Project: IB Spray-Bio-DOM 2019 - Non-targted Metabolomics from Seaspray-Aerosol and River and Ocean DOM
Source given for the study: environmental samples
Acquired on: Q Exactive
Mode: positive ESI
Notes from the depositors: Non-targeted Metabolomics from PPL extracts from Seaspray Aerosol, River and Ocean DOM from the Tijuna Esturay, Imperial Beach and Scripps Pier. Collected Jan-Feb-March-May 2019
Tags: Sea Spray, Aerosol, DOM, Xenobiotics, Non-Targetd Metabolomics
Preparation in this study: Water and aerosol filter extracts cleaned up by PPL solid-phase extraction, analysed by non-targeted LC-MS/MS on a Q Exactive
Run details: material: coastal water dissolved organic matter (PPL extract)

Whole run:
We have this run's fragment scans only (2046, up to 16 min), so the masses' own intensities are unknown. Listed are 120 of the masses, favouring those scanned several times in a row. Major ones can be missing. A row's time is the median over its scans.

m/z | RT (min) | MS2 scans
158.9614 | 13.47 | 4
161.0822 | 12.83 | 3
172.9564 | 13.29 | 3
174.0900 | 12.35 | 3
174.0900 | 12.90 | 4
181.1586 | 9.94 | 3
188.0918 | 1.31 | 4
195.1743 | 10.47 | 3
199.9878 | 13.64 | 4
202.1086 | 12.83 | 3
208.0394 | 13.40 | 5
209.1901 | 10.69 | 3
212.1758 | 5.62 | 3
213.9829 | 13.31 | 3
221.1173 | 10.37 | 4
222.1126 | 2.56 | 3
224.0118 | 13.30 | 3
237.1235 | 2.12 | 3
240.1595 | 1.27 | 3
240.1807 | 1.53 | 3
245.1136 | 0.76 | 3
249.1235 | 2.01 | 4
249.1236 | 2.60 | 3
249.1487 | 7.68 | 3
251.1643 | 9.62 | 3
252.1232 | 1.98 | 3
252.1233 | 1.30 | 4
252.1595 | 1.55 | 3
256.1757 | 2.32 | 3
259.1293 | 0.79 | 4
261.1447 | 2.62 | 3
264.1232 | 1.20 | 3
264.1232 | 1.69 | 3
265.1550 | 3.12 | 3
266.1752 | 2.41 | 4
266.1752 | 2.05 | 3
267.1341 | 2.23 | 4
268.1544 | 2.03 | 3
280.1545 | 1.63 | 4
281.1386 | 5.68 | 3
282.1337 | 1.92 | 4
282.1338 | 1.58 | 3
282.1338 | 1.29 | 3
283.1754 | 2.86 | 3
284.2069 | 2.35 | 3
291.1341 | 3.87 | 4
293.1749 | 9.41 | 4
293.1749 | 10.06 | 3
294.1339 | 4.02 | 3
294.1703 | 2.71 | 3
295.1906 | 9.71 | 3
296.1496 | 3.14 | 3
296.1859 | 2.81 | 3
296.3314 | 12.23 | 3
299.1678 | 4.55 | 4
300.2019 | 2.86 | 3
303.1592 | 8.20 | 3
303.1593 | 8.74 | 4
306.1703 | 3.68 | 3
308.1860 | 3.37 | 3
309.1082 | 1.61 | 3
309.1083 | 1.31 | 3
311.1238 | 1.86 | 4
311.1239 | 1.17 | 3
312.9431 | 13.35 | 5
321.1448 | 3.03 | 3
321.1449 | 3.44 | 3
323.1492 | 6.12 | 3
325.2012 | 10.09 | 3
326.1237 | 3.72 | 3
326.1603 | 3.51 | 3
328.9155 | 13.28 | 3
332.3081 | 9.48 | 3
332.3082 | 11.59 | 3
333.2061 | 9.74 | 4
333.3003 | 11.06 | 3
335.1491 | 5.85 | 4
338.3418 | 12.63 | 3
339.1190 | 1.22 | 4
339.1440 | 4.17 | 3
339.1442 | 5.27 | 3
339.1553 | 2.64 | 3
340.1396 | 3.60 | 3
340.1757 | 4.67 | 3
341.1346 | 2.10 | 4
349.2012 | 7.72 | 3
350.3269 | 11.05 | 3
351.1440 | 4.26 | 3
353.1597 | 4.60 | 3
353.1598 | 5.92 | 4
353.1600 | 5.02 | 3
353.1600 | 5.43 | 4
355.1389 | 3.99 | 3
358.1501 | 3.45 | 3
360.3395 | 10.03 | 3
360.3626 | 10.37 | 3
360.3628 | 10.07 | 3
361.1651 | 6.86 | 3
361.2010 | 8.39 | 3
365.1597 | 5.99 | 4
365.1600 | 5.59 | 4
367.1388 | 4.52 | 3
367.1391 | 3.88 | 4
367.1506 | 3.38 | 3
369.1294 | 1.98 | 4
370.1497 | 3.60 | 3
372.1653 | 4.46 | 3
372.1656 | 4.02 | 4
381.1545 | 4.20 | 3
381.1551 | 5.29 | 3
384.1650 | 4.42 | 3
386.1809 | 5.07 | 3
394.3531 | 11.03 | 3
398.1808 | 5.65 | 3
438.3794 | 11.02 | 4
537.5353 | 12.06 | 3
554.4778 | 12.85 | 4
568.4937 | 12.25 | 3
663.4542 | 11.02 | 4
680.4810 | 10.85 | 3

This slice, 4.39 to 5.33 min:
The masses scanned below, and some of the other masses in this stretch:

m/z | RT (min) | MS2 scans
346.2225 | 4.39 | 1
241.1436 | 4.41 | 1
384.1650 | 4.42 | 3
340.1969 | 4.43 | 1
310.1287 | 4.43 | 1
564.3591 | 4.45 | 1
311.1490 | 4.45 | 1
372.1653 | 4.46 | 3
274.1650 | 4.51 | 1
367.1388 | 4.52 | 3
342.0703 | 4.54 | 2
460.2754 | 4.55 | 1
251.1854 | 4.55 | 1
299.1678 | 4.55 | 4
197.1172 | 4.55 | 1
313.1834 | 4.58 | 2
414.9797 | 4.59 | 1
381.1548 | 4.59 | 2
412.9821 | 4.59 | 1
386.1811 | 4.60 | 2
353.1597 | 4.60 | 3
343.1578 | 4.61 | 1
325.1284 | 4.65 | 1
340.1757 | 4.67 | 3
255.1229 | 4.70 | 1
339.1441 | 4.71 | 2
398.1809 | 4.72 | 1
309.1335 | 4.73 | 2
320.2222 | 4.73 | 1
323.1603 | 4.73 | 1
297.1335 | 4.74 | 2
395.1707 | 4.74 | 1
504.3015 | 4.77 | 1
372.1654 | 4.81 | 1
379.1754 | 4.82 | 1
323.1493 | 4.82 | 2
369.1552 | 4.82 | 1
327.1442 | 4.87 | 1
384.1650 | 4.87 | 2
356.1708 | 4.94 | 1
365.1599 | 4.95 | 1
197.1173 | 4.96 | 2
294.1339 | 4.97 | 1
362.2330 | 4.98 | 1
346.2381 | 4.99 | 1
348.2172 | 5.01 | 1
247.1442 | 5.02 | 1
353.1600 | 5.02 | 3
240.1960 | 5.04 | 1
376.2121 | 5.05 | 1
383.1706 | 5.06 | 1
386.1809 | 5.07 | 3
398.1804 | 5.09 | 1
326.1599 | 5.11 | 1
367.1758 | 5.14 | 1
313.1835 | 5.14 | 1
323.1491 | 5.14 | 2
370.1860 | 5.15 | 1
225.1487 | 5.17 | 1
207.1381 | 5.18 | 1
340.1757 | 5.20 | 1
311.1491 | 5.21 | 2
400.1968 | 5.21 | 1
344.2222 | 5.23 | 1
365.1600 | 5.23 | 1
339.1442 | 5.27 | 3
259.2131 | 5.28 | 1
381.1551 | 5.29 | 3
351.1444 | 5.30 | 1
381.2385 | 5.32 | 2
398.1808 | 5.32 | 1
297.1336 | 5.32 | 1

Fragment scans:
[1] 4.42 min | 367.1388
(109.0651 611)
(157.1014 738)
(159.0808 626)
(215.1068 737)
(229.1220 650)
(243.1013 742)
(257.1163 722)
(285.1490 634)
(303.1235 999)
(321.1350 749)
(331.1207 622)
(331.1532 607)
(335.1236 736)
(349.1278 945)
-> Ion formula C18H23O8+; adduct and structure open.
Fragment ions:
m/z 109.0651 C7H9O+
m/z 157.1014 C12H13+
m/z 159.0808 C11H11O+
m/z 215.1068 C14H15O2+ loss of C4H8O6
m/z 229.1220 C15H17O2+ loss of C3H6O6
m/z 243.1013 C15H15O3+ loss of C3H8O5
m/z 303.1235 C17H19O5+ loss of CH2O2 + H2O
m/z 349.1278 C18H21O7+ loss of H2O

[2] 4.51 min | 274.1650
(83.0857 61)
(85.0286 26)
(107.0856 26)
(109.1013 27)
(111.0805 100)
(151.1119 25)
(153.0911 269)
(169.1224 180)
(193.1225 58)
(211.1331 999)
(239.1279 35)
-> Ion formula C13H24NO5+; adduct and structure open.
Fragment ions:
m/z 83.0857 C6H11+ loss of C7H13NO5
m/z 111.0805 C7H11O+ loss of C6H13NO4
m/z 153.0911 C9H13O2+ loss of C4H11NO3
m/z 169.1224 C10H17O2+ loss of C3H7NO3
m/z 193.1225 C12H17O2+
m/z 211.1331 C12H19O3+ loss of CH5NO2

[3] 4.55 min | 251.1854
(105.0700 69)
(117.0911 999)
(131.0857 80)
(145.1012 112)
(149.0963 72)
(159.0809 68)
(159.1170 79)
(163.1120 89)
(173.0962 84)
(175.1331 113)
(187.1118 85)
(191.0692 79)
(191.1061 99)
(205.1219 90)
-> Likely formula C12H26O5 ([M+H]+, ion C12H27O5+). Class: Organooxygen compounds.
Fragment ions:
m/z 105.0700 C8H9+
m/z 117.0911 C6H13O2+ loss of C6H14O3
m/z 131.0857 C10H11+
m/z 149.0963 C10H13O+
m/z 163.1120 C11H15O+
m/z 175.1331 C9H19O3+ loss of C3H8O2

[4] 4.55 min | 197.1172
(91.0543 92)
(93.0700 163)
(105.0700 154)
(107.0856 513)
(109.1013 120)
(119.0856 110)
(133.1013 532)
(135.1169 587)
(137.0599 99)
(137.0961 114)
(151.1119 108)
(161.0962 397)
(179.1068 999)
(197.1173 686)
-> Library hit: Loliolide; C11H16O3; [M+H]+; CC1(C)CC(O)CC2(C)OC(=O)C=C12. Class: Benzofurans.
Fragment ions:
m/z 91.0543 C7H7+ loss of C4H10O3
m/z 93.0700 C7H9+ loss of C4H8O3
m/z 105.0700 C8H9+ loss of C3H8O3
m/z 107.0856 C8H11+ loss of C3H6O3
m/z 109.1013 C8H13+ loss of C3H4O3
m/z 119.0856 C9H11+ loss of C2H6O3
m/z 135.1169 C10H15+ loss of CH2O3
m/z 137.0599 C8H9O2+ loss of C3H8O
m/z 137.0961 C9H13O+ loss of C2H4O2
m/z 151.1119 C10H15O+ loss of CH2O2
m/z 179.1068 C11H15O2+ loss of H2O
m/z 197.1173 precursor

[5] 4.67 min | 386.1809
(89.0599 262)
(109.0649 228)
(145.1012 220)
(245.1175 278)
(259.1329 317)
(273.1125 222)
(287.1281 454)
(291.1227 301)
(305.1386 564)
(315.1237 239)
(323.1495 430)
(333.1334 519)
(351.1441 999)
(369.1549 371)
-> Likely formula C18H24O8 ([M+NH4]+, ion C18H28NO8+).
Fragment ions:
m/z 89.0599 C4H9O2+
m/z 109.0649 C7H9O+
m/z 245.1175 C15H17O3+
m/z 259.1329 C16H19O3+
m/z 273.1125 C16H17O4+
m/z 287.1281 C17H19O4+
m/z 291.1227 C16H19O5+
m/z 305.1386 C17H21O5+
m/z 315.1237 C18H19O5+
m/z 323.1495 C17H23O6+ loss of CH5NO2
m/z 333.1334 C18H21O6+ loss of 2 H2O + NH3
m/z 351.1441 C18H23O7+ loss of H2O + NH3
m/z 369.1549 C18H25O8+ loss of NH3

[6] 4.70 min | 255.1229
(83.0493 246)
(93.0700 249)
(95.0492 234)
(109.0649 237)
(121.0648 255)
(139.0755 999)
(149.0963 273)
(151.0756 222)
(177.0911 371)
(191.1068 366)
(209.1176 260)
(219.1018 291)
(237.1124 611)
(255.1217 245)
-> Likely formula C13H18O5 ([M+H]+, ion C13H19O5+).
Fragment ions:
m/z 83.0493 C5H7O+ loss of C8H12O4
m/z 93.0700 C7H9+ loss of C6H10O5
m/z 95.0492 C6H7O+ loss of C7H12O4
m/z 109.0649 C7H9O+ loss of C6H10O4
m/z 121.0648 C8H9O+ loss of C5H10O4
m/z 139.0755 C8H11O2+ loss of C5H8O3
m/z 149.0963 C10H13O+ loss of C3H6O4
m/z 151.0756 C9H11O2+ loss of C4H8O3
m/z 177.0911 C11H13O2+ loss of C2H6O3
m/z 191.1068 C12H15O2+ loss of CH2O2 + H2O
m/z 209.1176 C12H17O3+ loss of CH2O2
m/z 219.1018 C13H15O3+ loss of 2 H2O
m/z 237.1124 C13H17O4+ loss of H2O
m/z 255.1217 precursor

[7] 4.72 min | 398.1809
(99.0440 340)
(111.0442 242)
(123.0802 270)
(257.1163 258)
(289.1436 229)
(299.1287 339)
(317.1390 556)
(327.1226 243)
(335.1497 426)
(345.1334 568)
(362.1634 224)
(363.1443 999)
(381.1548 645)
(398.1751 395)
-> Ion formula C19H28NO8+; adduct and structure open.
Fragment ions:
m/z 99.0440 C5H7O2+
m/z 111.0442 C6H7O2+
m/z 123.0802 C8H11O+
m/z 289.1436 C17H21O4+ loss of C2H7NO4
m/z 299.1287 C18H19O4+
m/z 317.1390 C18H21O5+
m/z 327.1226 C19H19O5+
m/z 335.1497 C18H23O6+ loss of CH5NO2
m/z 345.1334 C19H21O6+ loss of 2 H2O + NH3
m/z 363.1443 C19H23O7+ loss of H2O + NH3
m/z 381.1548 C19H25O8+ loss of NH3

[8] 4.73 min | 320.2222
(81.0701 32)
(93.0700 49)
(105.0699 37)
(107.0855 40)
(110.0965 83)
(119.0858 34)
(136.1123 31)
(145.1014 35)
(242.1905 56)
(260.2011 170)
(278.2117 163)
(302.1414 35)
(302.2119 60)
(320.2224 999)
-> Ion formula C19H30NO3+; adduct and structure open.
Fragment ions:
m/z 81.0701 C6H9+
m/z 93.0700 C7H9+
m/z 105.0699 C8H9+
m/z 107.0855 C8H11+
m/z 110.0965 C7H12N+
m/z 119.0858 C9H11+
m/z 136.1123 C9H14N+ loss of C10H16O3
m/z 242.1905 C17H24N+ loss of C2H6O3
m/z 260.2011 C17H26NO+ loss of C2H4O2
m/z 278.2117 C17H28NO2+ loss of C2H2O
m/z 302.2119 C19H28NO2+ loss of H2O
m/z 320.2224 precursor

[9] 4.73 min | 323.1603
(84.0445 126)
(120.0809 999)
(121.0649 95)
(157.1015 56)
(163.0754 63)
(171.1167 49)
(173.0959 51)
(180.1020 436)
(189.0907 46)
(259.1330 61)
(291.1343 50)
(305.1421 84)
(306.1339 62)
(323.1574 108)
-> Likely formula C16H22N2O5 ([M+H]+, ion C16H23N2O5+). Class: Carboxylic acids and derivatives.
Possible structures for C16H22N2O5 [M+H]+ (probability):
COC(=O)C(N)CCC(=O)NC(Cc1ccccc1)C(=O)OC (in silico), p=19%
other, p=81%
Fragment ions:
m/z 84.0445 C4H6NO+
m/z 120.0809 C8H10N+
m/z 121.0649 C8H9O+
m/z 157.1015 C12H13+ loss of C4H10N2O5
m/z 163.0754 C10H11O2+ loss of C6H12N2O3
m/z 171.1167 C13H15+ loss of C3H8N2O5
m/z 173.0959 C12H13O+ loss of C4H10N2O4
m/z 180.1020 C10H14NO2+ loss of C6H9NO3
m/z 189.0907 C12H13O2+ loss of C4H10N2O3
m/z 291.1343 C15H19N2O4+ loss of CH4O
m/z 306.1339 C16H20NO5+ loss of NH3
m/z 323.1574 precursor

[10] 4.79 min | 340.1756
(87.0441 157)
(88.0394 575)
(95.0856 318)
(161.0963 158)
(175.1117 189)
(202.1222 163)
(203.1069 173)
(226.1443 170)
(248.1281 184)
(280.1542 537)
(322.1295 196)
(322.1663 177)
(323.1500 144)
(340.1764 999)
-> Ion formula C17H26NO6+; adduct and structure open. Class: Carboxylic acids and derivatives.
Fragment ions:
m/z 87.0441 C4H7O2+
m/z 88.0394 C3H6NO2+
m/z 95.0856 C7H11+
m/z 175.1117 C12H15O+ loss of C5H11NO5
m/z 202.1222 C13H16NO+ loss of C4H10O5
m/z 203.1069 C13H15O2+ loss of C4H11NO4
m/z 226.1443 C12H20NO3+ loss of C5H6O3
m/z 248.1281 C14H18NO3+ loss of C3H8O3
m/z 280.1542 C15H22NO4+ loss of C2H4O2
m/z 323.1500 C17H23O6+ loss of NH3
m/z 340.1764 precursor

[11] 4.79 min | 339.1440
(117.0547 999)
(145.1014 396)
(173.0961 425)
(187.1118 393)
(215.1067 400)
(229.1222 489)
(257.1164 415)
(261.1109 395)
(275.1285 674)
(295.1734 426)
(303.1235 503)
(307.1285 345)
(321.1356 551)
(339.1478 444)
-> Likely formula C17H22O7 ([M+H]+, ion C17H23O7+).
Fragment ions:
m/z 117.0547 C5H9O3+
m/z 173.0961 C12H13O+ loss of C5H10O6
m/z 187.1118 C13H15O+ loss of C4H8O6
m/z 215.1067 C14H15O2+ loss of C3H8O5
m/z 229.1222 C15H17O2+ loss of C2H6O5
m/z 275.1285 C16H19O4+ loss of CH2O2 + H2O
m/z 303.1235 C17H19O5+ loss of 2 H2O
m/z 339.1478 precursor

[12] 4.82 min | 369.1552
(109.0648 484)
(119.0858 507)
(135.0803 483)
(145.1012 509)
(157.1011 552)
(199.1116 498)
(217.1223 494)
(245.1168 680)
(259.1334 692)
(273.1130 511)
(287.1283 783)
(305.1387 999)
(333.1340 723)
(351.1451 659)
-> Likely formula C18H24O8 ([M+H]+, ion C18H25O8+).
Fragment ions:
m/z 109.0648 C7H9O+
m/z 119.0858 C9H11+
m/z 157.1011 C12H13+
m/z 199.1116 C14H15O+ loss of C4H10O7
m/z 217.1223 C14H17O2+ loss of C4H8O6
m/z 245.1168 C15H17O3+ loss of C3H8O5
m/z 259.1334 C16H19O3+ loss of C2H6O5
m/z 273.1130 C16H17O4+
m/z 287.1283 C17H19O4+
m/z 305.1387 C17H21O5+ loss of CH2O2 + H2O
m/z 333.1340 C18H21O6+ loss of 2 H2O
m/z 351.1451 C18H23O7+ loss of H2O

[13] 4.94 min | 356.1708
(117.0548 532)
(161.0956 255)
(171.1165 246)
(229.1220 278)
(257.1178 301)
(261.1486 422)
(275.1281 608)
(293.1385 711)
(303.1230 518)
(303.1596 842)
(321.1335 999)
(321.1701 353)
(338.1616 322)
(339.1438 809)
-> Likely formula C17H22O7 ([M+NH4]+, ion C17H26NO7+).
Fragment ions:
m/z 117.0548 C5H9O3+
m/z 171.1165 C13H15+ loss of C4H11NO7
m/z 229.1220 C15H17O2+
m/z 257.1178 C16H17O3+
m/z 261.1486 C16H21O3+ loss of CH5NO4
m/z 275.1281 C16H19O4+
m/z 293.1385 C16H21O5+ loss of CH5NO2
m/z 303.1230 C17H19O5+ loss of 2 H2O + NH3
m/z 321.1335 C17H21O6+ loss of H2O + NH3
m/z 339.1438 C17H23O7+ loss of NH3

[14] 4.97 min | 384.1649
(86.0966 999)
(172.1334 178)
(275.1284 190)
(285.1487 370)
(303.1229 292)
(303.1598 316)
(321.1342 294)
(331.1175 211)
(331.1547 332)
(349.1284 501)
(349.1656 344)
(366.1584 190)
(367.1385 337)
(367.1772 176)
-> Ion formula C18H26NO8+; adduct and structure open.
Fragment ions:
m/z 172.1334 C9H18NO2+
m/z 275.1284 C16H19O4+ loss of C2H7NO4
m/z 303.1229 C17H19O5+
m/z 321.1342 C17H21O6+ loss of CH5NO2
m/z 331.1175 C18H19O6+ loss of 2 H2O + NH3
m/z 349.1284 C18H21O7+ loss of H2O + NH3
m/z 367.1385 C18H23O8+ loss of NH3

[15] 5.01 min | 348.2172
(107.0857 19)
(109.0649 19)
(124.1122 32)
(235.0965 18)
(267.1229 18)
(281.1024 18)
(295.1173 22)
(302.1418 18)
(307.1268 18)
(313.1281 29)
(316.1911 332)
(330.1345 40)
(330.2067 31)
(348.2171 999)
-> Ion formula C20H30NO4+; adduct and structure open.
Fragment ions:
m/z 107.0857 C8H11+
m/z 109.0649 C7H9O+
m/z 124.1122 C8H14N+
m/z 235.0965 C13H15O4+ loss of C7H15N
m/z 316.1911 C19H26NO3+ loss of CH4O
m/z 330.2067 C20H28NO3+ loss of H2O
m/z 348.2171 precursor

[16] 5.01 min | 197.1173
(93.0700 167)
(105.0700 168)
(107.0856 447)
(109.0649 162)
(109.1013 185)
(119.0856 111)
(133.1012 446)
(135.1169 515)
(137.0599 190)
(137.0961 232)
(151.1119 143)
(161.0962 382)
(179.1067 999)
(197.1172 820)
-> C11H16O3, seen as [M+H]+. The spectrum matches Loliolide, CC1(C)CC(O)CC2(C)OC(=O)C=C12 (MSI level 2). Belongs to Organoheterocyclic compounds / Benzofurans.
Fragment ions:
m/z 93.0700 C7H9+ loss of C4H8O3
m/z 105.0700 C8H9+ loss of C3H8O3
m/z 107.0856 C8H11+ loss of C3H6O3
m/z 109.0649 C7H9O+ loss of C4H8O2
m/z 109.1013 C8H13+ loss of C3H4O3
m/z 119.0856 C9H11+ loss of C2H6O3
m/z 135.1169 C10H15+ loss of CH2O3
m/z 137.0599 C8H9O2+ loss of C3H8O
m/z 137.0961 C9H13O+ loss of C2H4O2
m/z 151.1119 C10H15O+ loss of CH2O2
m/z 179.1067 C11H15O2+ loss of H2O
m/z 197.1172 precursor

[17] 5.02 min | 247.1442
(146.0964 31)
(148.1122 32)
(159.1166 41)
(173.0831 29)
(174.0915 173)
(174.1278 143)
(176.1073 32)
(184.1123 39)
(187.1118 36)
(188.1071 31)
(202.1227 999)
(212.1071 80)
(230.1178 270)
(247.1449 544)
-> Ion formula C14H19N2O2+; adduct and structure open.
Fragment ions:
m/z 159.1166 C12H15+ loss of C2H4N2O2
m/z 174.0915 C11H12NO+ loss of C3H7NO
m/z 174.1278 C12H16N+ loss of C2H3NO2
m/z 202.1227 C13H16NO+ loss of CH3NO
m/z 212.1071 C14H14NO+ loss of H2O + NH3
m/z 230.1178 C14H16NO2+ loss of NH3
m/z 247.1449 precursor

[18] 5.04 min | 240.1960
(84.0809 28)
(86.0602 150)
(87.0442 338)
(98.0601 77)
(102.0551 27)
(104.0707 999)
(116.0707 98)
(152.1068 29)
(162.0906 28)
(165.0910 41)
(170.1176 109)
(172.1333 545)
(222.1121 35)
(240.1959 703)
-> Likely formula C14H25NO2 ([M+H]+, ion C14H26NO2+).
Possible structures for C14H25NO2 [M+H]+ (probability):
CC(C)=CCN(CC=C(C)C)CCCC(=O)O (in silico), p=11%
other, p=89%
Fragment ions:
m/z 86.0602 C4H8NO+ loss of C10H18O
m/z 87.0442 C4H7O2+ loss of C10H19N
m/z 98.0601 C5H8NO+ loss of C9H18O
m/z 104.0707 C4H10NO2+ loss of C10H16
m/z 116.0707 C5H10NO2+ loss of C9H16
m/z 170.1176 C9H16NO2+ loss of C5H10
m/z 172.1333 C9H18NO2+ loss of C5H8
m/z 240.1959 precursor

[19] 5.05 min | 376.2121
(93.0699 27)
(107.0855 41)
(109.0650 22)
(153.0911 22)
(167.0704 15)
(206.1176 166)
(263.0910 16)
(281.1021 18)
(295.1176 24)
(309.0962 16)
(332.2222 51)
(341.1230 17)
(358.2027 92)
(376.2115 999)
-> Likely formula C21H29NO5 ([M+H]+, ion C21H30NO5+).
Fragment ions:
m/z 93.0699 C7H9+
m/z 107.0855 C8H11+
m/z 109.0650 C7H9O+
m/z 153.0911 C9H13O2+
m/z 167.0704 C9H11O3+
m/z 206.1176 C12H16NO2+ loss of C9H14O3
m/z 263.0910 C14H15O5+ loss of C7H15N
m/z 332.2222 C20H30NO3+ loss of CO2
m/z 358.2027 C21H28NO4+ loss of H2O
m/z 376.2115 precursor

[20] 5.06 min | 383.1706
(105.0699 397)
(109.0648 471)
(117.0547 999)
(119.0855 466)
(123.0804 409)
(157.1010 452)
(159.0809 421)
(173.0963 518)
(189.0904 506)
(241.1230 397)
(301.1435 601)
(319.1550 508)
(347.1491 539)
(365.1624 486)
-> Likely formula C19H26O8 ([M+H]+, ion C19H27O8+).
Fragment ions:
m/z 105.0699 C8H9+
m/z 109.0648 C7H9O+
m/z 117.0547 C5H9O3+
m/z 119.0855 C9H11+
m/z 123.0804 C8H11O+
m/z 157.1010 C12H13+
m/z 159.0809 C11H11O+
m/z 173.0963 C12H13O+
m/z 189.0904 C12H13O2+ loss of C7H14O6
m/z 241.1230 C16H17O2+
m/z 301.1435 C18H21O4+
m/z 319.1550 C18H23O5+ loss of CH2O2 + H2O
m/z 347.1491 C19H23O6+ loss of 2 H2O

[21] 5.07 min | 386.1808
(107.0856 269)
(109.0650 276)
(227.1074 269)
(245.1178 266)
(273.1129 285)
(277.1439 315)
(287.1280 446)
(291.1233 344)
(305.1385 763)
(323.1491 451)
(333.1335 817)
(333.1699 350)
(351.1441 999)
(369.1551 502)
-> Likely formula C18H24O8 ([M+NH4]+, ion C18H28NO8+).
Fragment ions:
m/z 107.0856 C8H11+
m/z 109.0650 C7H9O+
m/z 227.1074 C15H15O2+
m/z 245.1178 C15H17O3+
m/z 273.1129 C16H17O4+
m/z 277.1439 C16H21O4+ loss of C2H7NO4
m/z 287.1280 C17H19O4+
m/z 291.1233 C16H19O5+
m/z 305.1385 C17H21O5+
m/z 323.1491 C17H23O6+ loss of CH5NO2
m/z 333.1335 C18H21O6+ loss of 2 H2O + NH3
m/z 351.1441 C18H23O7+ loss of H2O + NH3
m/z 369.1551 C18H25O8+ loss of NH3

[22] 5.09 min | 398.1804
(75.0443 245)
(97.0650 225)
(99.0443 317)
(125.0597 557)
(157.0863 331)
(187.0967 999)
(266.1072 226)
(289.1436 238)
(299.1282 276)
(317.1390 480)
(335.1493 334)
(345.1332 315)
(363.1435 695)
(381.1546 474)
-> Likely formula C19H24O8 ([M+NH4]+, ion C19H28NO8+).
Fragment ions:
m/z 75.0443 C3H7O2+
m/z 97.0650 C6H9O+
m/z 99.0443 C5H7O2+
m/z 125.0597 C7H9O2+
m/z 157.0863 C8H13O3+
m/z 187.0967 C9H15O4+
m/z 289.1436 C17H21O4+ loss of C2H7NO4
m/z 299.1282 C18H19O4+
m/z 317.1390 C18H21O5+
m/z 335.1493 C18H23O6+ loss of CH5NO2
m/z 345.1332 C19H21O6+ loss of 2 H2O + NH3
m/z 363.1435 C19H23O7+ loss of H2O + NH3
m/z 381.1546 C19H25O8+ loss of NH3

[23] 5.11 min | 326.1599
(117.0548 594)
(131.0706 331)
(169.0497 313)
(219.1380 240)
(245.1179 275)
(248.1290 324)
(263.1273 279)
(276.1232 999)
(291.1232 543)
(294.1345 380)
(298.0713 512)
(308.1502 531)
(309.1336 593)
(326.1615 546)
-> Ion formula C16H24NO6+; adduct and structure open.
Fragment ions:
m/z 117.0548 C5H9O3+
m/z 131.0706 C6H11O3+ loss of C10H13NO3
m/z 169.0497 C8H9O4+ loss of C8H15NO2
m/z 219.1380 C14H19O2+ loss of C2H5NO4
m/z 245.1179 C15H17O3+
m/z 248.1290 C14H18NO3+ loss of C2H6O3
m/z 263.1273 C15H19O4+ loss of CH5NO2
m/z 276.1232 C15H18NO4+
m/z 291.1232 C16H19O5+ loss of H2O + NH3
m/z 294.1345 C15H20NO5+ loss of CH4O
m/z 308.1502 C16H22NO5+ loss of H2O
m/z 309.1336 C16H21O6+ loss of NH3
m/z 326.1615 precursor

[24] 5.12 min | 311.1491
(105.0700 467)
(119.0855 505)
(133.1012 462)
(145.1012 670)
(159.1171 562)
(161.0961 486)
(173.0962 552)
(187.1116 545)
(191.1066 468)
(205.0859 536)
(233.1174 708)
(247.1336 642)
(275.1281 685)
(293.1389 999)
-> Likely formula C16H22O6 ([M+H]+, ion C16H23O6+).
Fragment ions:
m/z 105.0700 C8H9+
m/z 119.0855 C9H11+ loss of C7H12O6
m/z 159.1171 C12H15+ loss of C4H8O6
m/z 173.0962 C12H13O+ loss of C4H10O5
m/z 187.1116 C13H15O+ loss of C3H8O5
m/z 191.1066 C12H15O2+ loss of C4H8O4
m/z 205.0859 C12H13O3+ loss of C4H10O3
m/z 233.1174 C14H17O3+ loss of C2H6O3
m/z 247.1336 C15H19O3+ loss of CH2O2 + H2O
m/z 275.1281 C16H19O4+ loss of 2 H2O
m/z 293.1389 C16H21O5+ loss of H2O

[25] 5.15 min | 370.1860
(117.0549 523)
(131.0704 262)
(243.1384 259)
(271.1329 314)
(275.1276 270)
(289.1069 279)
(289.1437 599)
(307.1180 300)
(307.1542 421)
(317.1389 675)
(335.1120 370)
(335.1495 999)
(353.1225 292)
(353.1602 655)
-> Ion formula C18H28NO7+; adduct and structure open.
Fragment ions:
m/z 117.0549 C5H9O3+
m/z 131.0704 C6H11O3+
m/z 243.1384 C16H19O2+
m/z 271.1329 C17H19O3+
m/z 275.1276 C16H19O4+
m/z 289.1069 C16H17O5+
m/z 289.1437 C17H21O4+
m/z 307.1180 C16H19O6+
m/z 307.1542 C17H23O5+ loss of CH5NO2
m/z 317.1389 C18H21O5+ loss of 2 H2O + NH3
m/z 335.1495 C18H23O6+ loss of H2O + NH3
m/z 353.1602 C18H25O7+ loss of NH3

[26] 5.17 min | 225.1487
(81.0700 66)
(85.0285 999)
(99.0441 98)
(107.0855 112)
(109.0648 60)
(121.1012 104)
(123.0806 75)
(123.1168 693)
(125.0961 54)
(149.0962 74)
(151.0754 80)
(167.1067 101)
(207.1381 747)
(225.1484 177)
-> Ion formula C13H21O3+; adduct and structure open.
Fragment ions:
m/z 81.0700 C6H9+ loss of C7H12O3
m/z 85.0285 C4H5O2+ loss of C9H16O
m/z 99.0441 C5H7O2+ loss of C8H14O
m/z 107.0855 C8H11+ loss of C5H10O3
m/z 109.0648 C7H9O+ loss of C6H12O2
m/z 121.1012 C9H13+ loss of C4H8O3
m/z 123.0806 C8H11O+ loss of C5H10O2
m/z 123.1168 C9H15+ loss of C4H6O3
m/z 125.0961 C8H13O+ loss of C5H8O2
m/z 149.0962 C10H13O+ loss of C3H8O2
m/z 151.0754 C9H11O2+ loss of C4H10O
m/z 167.1067 C10H15O2+ loss of C3H6O
m/z 207.1381 C13H19O2+ loss of H2O
m/z 225.1484 precursor

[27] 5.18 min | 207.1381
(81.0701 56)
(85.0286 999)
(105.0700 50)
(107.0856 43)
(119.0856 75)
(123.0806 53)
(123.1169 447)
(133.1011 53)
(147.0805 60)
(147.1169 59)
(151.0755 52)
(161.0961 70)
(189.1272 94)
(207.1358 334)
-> Ion formula C13H19O2+; adduct and structure open.
Fragment ions:
m/z 81.0701 C6H9+ loss of C7H10O2
m/z 85.0286 C4H5O2+ loss of C9H14
m/z 105.0700 C8H9+ loss of C5H10O2
m/z 107.0856 C8H11+ loss of C5H8O2
m/z 119.0856 C9H11+ loss of C4H8O2
m/z 123.0806 C8H11O+ loss of C5H8O
m/z 123.1169 C9H15+ loss of C4H4O2
m/z 147.0805 C10H11O+ loss of C3H8O
m/z 147.1169 C11H15+ loss of C2H4O2
m/z 151.0755 C9H11O2+ loss of C4H8
m/z 189.1272 C13H17O+ loss of H2O
m/z 207.1358 precursor

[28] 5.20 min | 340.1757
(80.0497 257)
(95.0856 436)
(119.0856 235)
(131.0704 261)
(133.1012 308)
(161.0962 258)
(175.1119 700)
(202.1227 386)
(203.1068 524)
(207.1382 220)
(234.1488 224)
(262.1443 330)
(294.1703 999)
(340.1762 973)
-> Ion formula C17H26NO6+; adduct and structure open.
Fragment ions:
m/z 80.0497 C5H6N+
m/z 95.0856 C7H11+
m/z 119.0856 C9H11+
m/z 131.0704 C6H11O3+
m/z 175.1119 C12H15O+ loss of C5H11NO5
m/z 202.1227 C13H16NO+ loss of C4H10O5
m/z 203.1068 C13H15O2+ loss of C4H11NO4
m/z 207.1382 C13H19O2+ loss of C4H7NO4
m/z 234.1488 C14H20NO2+ loss of C3H6O4
m/z 262.1443 C15H20NO3+ loss of C2H6O3
m/z 294.1703 C16H24NO4+ loss of CH2O2
m/z 340.1762 precursor

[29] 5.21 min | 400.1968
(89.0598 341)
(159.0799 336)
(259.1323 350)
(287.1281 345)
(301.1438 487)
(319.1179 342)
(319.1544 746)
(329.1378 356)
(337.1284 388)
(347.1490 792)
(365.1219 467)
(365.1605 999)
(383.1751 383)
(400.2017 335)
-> Likely formula C19H26O8 ([M+NH4]+, ion C19H30NO8+).
Fragment ions:
m/z 89.0598 C4H9O2+
m/z 159.0799 C11H11O+
m/z 259.1323 C16H19O3+
m/z 287.1281 C17H19O4+
m/z 301.1438 C18H21O4+
m/z 319.1179 C17H19O6+
m/z 319.1544 C18H23O5+
m/z 329.1378 C19H21O5+
m/z 337.1284 C17H21O7+
m/z 347.1490 C19H23O6+ loss of 2 H2O + NH3
m/z 365.1605 C19H25O7+ loss of H2O + NH3
m/z 400.2017 precursor

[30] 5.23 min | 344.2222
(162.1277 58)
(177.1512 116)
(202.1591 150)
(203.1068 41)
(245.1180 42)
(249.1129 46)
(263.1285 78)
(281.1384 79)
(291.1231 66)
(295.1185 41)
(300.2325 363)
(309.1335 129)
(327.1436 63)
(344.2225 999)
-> Ion formula C21H30NO3+; adduct and structure open.
Fragment ions:
m/z 162.1277 C11H16N+ loss of C10H14O3
m/z 177.1512 C12H19N+•
m/z 202.1591 C14H20N+ loss of C7H10O3
m/z 203.1068 C13H15O2+ loss of C8H15NO
m/z 245.1180 C15H17O3+ loss of C6H13N
m/z 300.2325 C20H30NO+ loss of CO2
m/z 344.2225 precursor

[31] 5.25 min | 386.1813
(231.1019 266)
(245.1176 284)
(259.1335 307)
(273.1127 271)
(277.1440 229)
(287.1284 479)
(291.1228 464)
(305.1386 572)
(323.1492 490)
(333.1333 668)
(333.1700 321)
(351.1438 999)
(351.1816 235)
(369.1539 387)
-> Likely formula C18H24O8 ([M+NH4]+, ion C18H28NO8+).
Fragment ions:
m/z 245.1176 C15H17O3+
m/z 259.1335 C16H19O3+
m/z 273.1127 C16H17O4+
m/z 277.1440 C16H21O4+ loss of C2H7NO4
m/z 287.1284 C17H19O4+
m/z 291.1228 C16H19O5+
m/z 305.1386 C17H21O5+
m/z 323.1492 C17H23O6+ loss of CH5NO2
m/z 333.1333 C18H21O6+ loss of 2 H2O + NH3
m/z 351.1438 C18H23O7+ loss of H2O + NH3
m/z 369.1539 C18H25O8+ loss of NH3

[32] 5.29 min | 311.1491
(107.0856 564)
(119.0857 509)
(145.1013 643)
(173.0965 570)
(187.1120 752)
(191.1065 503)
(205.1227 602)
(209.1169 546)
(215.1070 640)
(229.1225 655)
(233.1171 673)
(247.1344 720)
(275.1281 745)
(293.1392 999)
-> Likely formula C16H22O6 ([M+H]+, ion C16H23O6+).
Fragment ions:
m/z 107.0856 C8H11+
m/z 119.0857 C9H11+ loss of C7H12O6
m/z 173.0965 C12H13O+ loss of C4H10O5
m/z 187.1120 C13H15O+ loss of C3H8O5
m/z 191.1065 C12H15O2+ loss of C4H8O4
m/z 205.1227 C13H17O2+ loss of C3H6O4
m/z 209.1169 C12H17O3+ loss of C4H6O3
m/z 215.1070 C14H15O2+
m/z 229.1225 C15H17O2+
m/z 233.1171 C14H17O3+ loss of C2H6O3
m/z 275.1281 C16H19O4+ loss of 2 H2O
m/z 293.1392 C16H21O5+ loss of H2O

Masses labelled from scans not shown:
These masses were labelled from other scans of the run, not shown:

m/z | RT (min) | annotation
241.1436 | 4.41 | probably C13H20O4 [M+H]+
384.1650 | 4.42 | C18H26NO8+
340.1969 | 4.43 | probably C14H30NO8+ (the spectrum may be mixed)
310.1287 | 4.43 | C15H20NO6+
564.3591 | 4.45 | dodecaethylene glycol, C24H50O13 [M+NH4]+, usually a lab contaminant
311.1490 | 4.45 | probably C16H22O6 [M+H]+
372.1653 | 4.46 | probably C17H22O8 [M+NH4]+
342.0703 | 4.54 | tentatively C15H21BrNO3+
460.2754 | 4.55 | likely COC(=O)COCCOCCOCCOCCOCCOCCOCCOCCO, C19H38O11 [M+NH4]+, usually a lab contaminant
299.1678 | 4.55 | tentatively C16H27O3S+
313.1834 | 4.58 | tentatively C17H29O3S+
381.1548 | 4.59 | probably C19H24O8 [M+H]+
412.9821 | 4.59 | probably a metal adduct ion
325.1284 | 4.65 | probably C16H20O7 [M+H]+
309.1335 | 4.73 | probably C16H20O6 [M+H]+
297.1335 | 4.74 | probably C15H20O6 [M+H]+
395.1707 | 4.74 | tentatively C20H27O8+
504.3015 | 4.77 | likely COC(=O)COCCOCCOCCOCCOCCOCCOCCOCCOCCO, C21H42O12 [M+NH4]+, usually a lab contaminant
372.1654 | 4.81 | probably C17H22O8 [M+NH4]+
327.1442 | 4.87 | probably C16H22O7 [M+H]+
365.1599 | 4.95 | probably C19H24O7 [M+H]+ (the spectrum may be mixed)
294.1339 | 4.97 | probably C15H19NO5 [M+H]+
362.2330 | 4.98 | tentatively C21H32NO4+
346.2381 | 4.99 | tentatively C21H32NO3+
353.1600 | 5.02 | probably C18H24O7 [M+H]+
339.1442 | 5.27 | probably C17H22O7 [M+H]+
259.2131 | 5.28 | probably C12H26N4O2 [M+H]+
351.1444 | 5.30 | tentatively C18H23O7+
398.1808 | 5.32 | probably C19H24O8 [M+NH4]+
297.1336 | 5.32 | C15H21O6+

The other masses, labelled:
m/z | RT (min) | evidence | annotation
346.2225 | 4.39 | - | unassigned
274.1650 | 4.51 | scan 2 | C13H24NO5+
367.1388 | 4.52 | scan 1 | C18H23O8+
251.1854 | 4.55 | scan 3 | probably C12H26O5 [M+H]+
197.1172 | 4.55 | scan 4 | putatively Loliolide, C11H16O3 [M+H]+
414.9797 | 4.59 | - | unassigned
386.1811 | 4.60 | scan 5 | probably C18H24O8 [M+NH4]+
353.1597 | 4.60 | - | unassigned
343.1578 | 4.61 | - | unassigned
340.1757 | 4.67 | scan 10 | C17H26NO6+
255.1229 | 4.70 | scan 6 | probably C13H18O5 [M+H]+
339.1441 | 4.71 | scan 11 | probably C17H22O7 [M+H]+
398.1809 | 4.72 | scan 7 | C19H28NO8+
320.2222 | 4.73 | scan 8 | C19H30NO3+
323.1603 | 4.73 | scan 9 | probably C16H22N2O5 [M+H]+
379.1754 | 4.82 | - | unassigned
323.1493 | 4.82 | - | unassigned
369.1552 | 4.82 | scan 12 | probably C18H24O8 [M+H]+
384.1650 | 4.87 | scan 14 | C18H26NO8+
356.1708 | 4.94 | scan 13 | probably C17H22O7 [M+NH4]+
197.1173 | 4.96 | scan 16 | putatively Loliolide, C11H16O3 [M+H]+
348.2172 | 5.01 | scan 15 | C20H30NO4+
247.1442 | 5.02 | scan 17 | C14H19N2O2+
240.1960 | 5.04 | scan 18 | probably C14H25NO2 [M+H]+
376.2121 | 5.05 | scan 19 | probably C21H29NO5 [M+H]+
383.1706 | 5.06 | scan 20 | probably C19H26O8 [M+H]+
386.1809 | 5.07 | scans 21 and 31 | probably C18H24O8 [M+NH4]+
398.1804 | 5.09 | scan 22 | probably C19H24O8 [M+NH4]+
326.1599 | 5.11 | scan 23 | C16H24NO6+
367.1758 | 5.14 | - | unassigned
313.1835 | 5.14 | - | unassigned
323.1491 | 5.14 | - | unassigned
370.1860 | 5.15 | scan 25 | C18H28NO7+
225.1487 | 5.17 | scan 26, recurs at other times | C13H21O3+ (perhaps background, or a peak's tail)
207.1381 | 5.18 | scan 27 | C13H19O2+
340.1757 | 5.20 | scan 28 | C17H26NO6+
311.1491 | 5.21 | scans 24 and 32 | probably C16H22O6 [M+H]+
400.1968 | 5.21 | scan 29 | probably C19H26O8 [M+NH4]+
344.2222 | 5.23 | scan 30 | C21H30NO3+
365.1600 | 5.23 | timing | probably [M+H-H2O]+ of the molecule that gives 400.1968 (C19H26O8)
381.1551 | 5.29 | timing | probably [M+H]+ of the molecule that gives 398.1808 (C19H24O8)
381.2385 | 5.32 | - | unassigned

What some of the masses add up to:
- At 5.21 min, 2 masses probably come from one molecule, C19H26O8: 400.1968 [M+NH4]+ and 365.1600 [M+H-H2O]+.
- At 5.32 min, 2 masses probably come from one molecule, C19H24O8: 398.1808 [M+NH4]+ and 381.1551 [M+H]+.